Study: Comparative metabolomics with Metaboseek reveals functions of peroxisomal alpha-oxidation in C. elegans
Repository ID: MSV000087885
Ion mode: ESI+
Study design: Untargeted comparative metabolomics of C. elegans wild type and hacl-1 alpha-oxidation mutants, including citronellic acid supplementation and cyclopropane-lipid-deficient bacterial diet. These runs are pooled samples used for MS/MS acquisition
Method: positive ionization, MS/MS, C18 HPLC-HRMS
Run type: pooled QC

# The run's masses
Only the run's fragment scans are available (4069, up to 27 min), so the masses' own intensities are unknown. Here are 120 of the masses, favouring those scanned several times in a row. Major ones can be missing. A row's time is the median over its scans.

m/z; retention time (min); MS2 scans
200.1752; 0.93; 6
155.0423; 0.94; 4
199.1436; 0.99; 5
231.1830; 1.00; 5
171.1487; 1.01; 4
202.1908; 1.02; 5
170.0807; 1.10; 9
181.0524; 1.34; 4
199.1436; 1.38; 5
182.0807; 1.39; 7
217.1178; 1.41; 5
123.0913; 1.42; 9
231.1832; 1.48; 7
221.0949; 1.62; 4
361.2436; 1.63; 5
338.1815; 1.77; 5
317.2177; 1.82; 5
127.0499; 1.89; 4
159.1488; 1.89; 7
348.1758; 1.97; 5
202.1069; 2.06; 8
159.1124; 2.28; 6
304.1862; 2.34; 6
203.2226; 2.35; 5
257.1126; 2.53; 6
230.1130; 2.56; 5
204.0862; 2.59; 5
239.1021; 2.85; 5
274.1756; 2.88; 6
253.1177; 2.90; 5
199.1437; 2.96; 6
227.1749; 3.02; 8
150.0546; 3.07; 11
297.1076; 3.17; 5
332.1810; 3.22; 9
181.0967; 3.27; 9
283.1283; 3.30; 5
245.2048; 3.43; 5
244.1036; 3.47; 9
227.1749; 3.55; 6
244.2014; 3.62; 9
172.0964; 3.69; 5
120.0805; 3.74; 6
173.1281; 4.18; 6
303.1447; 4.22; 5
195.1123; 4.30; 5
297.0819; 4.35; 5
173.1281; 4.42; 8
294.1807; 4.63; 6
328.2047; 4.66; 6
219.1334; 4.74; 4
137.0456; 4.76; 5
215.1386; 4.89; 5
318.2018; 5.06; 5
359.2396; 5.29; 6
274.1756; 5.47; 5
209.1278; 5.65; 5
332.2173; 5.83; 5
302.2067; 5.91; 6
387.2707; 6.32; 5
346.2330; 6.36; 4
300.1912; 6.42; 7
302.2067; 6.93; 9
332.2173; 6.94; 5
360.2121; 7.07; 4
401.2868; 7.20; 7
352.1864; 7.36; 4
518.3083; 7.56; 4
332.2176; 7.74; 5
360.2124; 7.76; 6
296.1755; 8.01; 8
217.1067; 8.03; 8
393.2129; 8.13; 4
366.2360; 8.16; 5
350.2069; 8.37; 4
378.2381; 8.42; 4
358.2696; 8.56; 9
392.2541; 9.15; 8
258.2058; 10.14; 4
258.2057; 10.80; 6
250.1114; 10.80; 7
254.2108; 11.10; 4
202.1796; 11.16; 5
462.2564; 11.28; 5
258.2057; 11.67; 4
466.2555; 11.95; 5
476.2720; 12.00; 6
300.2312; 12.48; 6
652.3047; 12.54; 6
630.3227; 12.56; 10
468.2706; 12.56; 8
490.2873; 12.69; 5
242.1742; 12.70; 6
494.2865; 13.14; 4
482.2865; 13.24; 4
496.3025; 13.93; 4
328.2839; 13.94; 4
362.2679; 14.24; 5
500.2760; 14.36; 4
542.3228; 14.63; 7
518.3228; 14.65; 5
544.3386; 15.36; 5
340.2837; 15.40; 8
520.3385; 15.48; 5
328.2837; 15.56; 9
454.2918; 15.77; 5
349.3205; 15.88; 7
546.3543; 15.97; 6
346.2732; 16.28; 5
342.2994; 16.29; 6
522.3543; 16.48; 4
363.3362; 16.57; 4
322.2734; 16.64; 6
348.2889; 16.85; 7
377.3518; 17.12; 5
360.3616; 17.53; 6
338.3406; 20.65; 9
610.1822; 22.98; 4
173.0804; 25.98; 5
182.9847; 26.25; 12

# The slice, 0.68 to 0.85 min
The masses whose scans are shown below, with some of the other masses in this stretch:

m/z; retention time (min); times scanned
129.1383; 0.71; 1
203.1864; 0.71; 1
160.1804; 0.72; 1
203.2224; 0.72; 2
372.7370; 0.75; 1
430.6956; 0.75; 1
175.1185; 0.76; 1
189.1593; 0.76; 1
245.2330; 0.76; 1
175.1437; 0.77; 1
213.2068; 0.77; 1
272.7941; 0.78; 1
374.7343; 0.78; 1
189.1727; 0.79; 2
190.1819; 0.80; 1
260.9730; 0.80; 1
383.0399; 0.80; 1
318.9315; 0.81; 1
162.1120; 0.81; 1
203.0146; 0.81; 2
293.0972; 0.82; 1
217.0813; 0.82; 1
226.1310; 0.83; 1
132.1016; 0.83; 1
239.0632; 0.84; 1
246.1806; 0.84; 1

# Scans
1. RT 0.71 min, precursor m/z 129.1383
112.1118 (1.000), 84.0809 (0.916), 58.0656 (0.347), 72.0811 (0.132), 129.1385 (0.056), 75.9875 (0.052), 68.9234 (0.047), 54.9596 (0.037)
Ion formula C7H17N2+; adduct and structure open. Likely class: Organonitrogen compounds. Possibly formed in the source.
Peaks: 129.1385: C7H17N2+ (precursor); 112.1118: C7H14N+ (NH3 lost); 84.0809: C5H10N+ (C2H7N lost); 72.0811: C4H10N+ (C3H7N lost); 58.0656: C3H8N+ (C4H9N lost)

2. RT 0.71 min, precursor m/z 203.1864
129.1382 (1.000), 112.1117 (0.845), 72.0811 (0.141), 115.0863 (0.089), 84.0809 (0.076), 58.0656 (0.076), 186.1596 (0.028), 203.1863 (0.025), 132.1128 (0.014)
Tentative composition C9H23N4O+.
Peaks: 203.1863: C9H23N4O+ (precursor); 129.1382: C7H17N2+ (C2H6N2O lost); 115.0863: C5H11N2O+ (C4H12N2 lost); 112.1117: C7H14N+ (C2H9N3O lost); 84.0809: C5H10N+; 72.0811: C4H10N+; 58.0656: C3H8N+
Ranked candidates for C9H22N4O [M+H]+: 2-amino-N-[4-(3-aminopropylamino)butyl]acetamide, NCCCNCCCCNC(=O)CN (34%); not listed (66%)

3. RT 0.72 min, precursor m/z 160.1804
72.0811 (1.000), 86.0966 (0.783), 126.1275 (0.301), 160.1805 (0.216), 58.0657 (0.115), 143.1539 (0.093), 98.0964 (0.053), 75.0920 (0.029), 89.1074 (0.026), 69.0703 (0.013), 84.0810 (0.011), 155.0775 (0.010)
Tentative composition C8H22N3+. This spectrum alone may not be enough to confirm it.
Peaks: 160.1805: C8H22N3+ (precursor); 143.1539: C8H19N2+ (NH3 lost); 86.0966: C5H12N+ (C3H10N2 lost); 72.0811: C4H10N+ (C4H12N2 lost); 58.0657: C3H8N+

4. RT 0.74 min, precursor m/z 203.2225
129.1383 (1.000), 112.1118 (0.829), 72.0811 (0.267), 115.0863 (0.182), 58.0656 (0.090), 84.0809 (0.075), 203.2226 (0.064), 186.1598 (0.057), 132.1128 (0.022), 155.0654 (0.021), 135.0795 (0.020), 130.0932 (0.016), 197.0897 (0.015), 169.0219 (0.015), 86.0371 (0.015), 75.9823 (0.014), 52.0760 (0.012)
Neutral formula C10H26N4 ([M+H]+); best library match Spermine, SMILES NCCCNCCCCNCCCN.
Peaks: 203.2226: C10H27N4+ (precursor); 129.1383: C7H17N2+ (C3H10N2 lost); 84.0809: C5H10N+; 72.0811: C4H10N+; 58.0656: C3H8N+

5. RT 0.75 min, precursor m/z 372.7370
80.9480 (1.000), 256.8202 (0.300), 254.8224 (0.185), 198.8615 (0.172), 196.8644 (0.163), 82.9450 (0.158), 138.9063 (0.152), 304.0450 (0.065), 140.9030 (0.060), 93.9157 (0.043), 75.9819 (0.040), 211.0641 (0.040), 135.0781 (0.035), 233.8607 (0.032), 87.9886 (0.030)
Reads as inorganic or metal-containing ion.

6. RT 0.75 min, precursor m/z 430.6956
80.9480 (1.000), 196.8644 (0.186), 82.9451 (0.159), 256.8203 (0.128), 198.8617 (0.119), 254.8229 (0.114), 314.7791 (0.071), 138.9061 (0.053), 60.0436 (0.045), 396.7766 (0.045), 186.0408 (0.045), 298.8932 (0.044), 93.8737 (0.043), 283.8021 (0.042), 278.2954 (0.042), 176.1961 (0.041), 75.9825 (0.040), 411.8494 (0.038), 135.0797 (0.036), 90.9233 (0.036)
Reads as inorganic or metal-containing ion.

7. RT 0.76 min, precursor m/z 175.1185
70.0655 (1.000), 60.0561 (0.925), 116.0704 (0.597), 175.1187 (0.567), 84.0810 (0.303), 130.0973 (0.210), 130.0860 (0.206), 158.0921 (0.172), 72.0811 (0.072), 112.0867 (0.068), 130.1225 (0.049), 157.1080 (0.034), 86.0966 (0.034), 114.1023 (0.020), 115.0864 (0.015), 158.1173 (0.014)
Tentatively Arginine, NC(N)=NCCCC(N)C(=O)O (C6H14N4O2, [M+H]+).
Peaks: 175.1187: C6H15N4O2+ (precursor); 158.0921: C6H12N3O2+ (NH3 lost); 130.0973: C5H12N3O+ (CH3NO lost); 116.0704: C5H10NO2+ (CH5N3 lost); 112.0867: C5H10N3+ (CH5NO2 lost); 84.0810: C5H10N+ (CH5N3O2 lost); 72.0811: C4H10N+; 70.0655: C4H8N+
Ranked candidates for C6H14N4O2 [M+H]+: Arginine, NC(N)=NCCCC(N)C(=O)O (68%); not listed (32%)

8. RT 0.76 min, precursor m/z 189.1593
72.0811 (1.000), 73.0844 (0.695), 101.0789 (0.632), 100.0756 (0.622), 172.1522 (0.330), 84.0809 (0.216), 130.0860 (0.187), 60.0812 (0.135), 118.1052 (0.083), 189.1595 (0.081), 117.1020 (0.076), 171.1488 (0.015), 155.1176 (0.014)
Ion formula C9H21N2O2+; adduct and structure open.
Peaks: 189.1595: C9H21N2O2+ (precursor); 130.0860: C6H12NO2+ (C3H9N lost); 117.1020: C5H13N2O+ (C4H8O lost); 100.0756: C5H10NO+ (C4H11NO lost); 84.0809: C5H10N+; 72.0811: C4H10N+; 60.0812: C3H10N+

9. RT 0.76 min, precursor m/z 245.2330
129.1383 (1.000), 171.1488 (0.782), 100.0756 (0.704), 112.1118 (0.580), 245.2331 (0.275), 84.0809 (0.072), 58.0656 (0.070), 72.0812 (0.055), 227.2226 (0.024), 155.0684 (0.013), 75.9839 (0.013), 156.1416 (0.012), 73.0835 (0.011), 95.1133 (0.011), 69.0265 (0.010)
Level 2: N1-acetylspermine | C12H28N4O | [M+H]+ | C(CN=C(C)O)CNCCCCNCCCN.
Peaks: 245.2331: C12H29N4O+ (precursor); 227.2226: C12H27N4+ (H2O lost); 171.1488: C9H19N2O+ (C3H10N2 lost); 129.1383: C7H17N2+; 112.1118: C7H14N+; 100.0756: C5H10NO+; 84.0809: C5H10N+; 72.0812: C4H10N+; 58.0656: C3H8N+

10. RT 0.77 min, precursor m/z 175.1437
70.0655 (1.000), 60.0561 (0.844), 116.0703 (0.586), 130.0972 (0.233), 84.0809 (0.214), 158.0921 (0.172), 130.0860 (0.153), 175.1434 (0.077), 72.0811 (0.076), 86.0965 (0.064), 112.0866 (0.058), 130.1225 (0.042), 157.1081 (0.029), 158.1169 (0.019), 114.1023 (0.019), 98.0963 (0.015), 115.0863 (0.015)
Ion formula C8H19N2O2+; adduct and structure open.
Peaks: 175.1434: C8H19N2O2+ (precursor); 130.1225: C7H16NO+ (CH3NO lost); 130.0860: C6H12NO2+ (C2H7N lost); 116.0703: C5H10NO2+ (C3H9N lost); 86.0965: C5H12N+ (C3H7NO2 lost); 84.0809: C5H10N+ (C3H9NO2 lost); 72.0811: C4H10N+; 70.0655: C4H8N+

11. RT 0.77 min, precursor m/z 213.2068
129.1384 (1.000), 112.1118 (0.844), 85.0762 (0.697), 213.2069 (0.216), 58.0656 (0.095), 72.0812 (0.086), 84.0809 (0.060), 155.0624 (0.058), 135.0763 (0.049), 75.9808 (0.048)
Ion formula C11H25N4+; adduct and structure open.
Peaks: 213.2069: C11H25N4+ (precursor); 129.1384: C7H17N2+ (C4H8N2 lost); 112.1118: C7H14N+; 85.0762: C4H9N2+; 84.0809: C5H10N+; 72.0812: C4H10N+; 58.0656: C3H8N+

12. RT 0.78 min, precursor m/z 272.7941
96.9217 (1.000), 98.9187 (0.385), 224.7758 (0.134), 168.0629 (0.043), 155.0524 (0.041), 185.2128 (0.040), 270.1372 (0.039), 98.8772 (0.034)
Reads as inorganic or metal-containing ion.

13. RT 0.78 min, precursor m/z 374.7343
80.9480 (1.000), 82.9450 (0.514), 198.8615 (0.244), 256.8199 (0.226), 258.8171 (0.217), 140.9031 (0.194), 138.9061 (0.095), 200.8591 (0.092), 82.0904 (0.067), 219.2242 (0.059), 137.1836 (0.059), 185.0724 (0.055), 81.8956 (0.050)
Reads as inorganic or metal-containing ion.

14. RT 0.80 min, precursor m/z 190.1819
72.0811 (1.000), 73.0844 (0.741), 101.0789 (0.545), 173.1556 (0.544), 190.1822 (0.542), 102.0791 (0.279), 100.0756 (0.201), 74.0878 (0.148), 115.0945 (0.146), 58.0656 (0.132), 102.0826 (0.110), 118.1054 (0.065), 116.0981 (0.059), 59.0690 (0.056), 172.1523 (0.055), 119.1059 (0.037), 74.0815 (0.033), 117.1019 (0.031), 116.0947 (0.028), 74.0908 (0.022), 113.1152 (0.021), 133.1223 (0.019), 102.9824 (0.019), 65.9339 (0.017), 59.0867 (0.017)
Ion formula C9H22N3O+; adduct and structure open. What was isolated is the M+2 isotope of that ion.

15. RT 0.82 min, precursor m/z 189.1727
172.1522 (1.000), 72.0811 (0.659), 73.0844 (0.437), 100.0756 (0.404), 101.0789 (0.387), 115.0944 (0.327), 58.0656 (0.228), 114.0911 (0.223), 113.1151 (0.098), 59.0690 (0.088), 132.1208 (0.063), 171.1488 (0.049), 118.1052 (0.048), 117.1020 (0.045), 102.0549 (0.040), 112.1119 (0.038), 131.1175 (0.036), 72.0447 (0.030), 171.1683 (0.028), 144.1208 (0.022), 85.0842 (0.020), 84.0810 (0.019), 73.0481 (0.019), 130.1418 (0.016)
Low-mass fragments fit 114.0911 C6H12NO+, 100.0756 C5H10NO+, 72.0811 C4H10N+.

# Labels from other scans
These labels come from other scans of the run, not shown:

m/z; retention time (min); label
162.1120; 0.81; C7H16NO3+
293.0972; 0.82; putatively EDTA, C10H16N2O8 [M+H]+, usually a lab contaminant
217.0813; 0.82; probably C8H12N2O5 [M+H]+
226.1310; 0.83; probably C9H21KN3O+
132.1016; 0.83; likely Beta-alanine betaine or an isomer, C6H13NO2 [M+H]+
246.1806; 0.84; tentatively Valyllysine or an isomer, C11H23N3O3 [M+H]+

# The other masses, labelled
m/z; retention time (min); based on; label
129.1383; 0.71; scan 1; C7H17N2+
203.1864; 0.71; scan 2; tentatively C9H23N4O+
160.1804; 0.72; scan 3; tentatively C8H22N3+
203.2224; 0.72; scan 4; putatively Spermine, C10H26N4 [M+H]+
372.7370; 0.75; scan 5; probably an inorganic or metal-containing ion
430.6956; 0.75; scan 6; probably an inorganic or metal-containing ion
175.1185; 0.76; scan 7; tentatively Arginine, C6H14N4O2 [M+H]+
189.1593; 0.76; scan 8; C9H21N2O2+
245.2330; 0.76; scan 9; putatively N1-acetylspermine, C12H28N4O [M+H]+
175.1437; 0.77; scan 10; C8H19N2O2+
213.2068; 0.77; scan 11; C11H25N4+
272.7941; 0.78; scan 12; probably an inorganic or metal-containing ion
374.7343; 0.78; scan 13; probably an inorganic or metal-containing ion
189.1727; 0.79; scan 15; unassigned
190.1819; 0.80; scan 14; perhaps an isotope peak of C9H22N3O+
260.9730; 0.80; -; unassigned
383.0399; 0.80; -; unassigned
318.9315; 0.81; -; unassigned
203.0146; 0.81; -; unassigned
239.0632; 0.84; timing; probably [M+Na]+ of the molecule that gives 217.0813 (C8H12N2O5)

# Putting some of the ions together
- At 0.82 min, 2 masses probably come from one molecule, C8H12N2O5: 217.0813 [M+H]+ and 239.0632 [M+Na]+.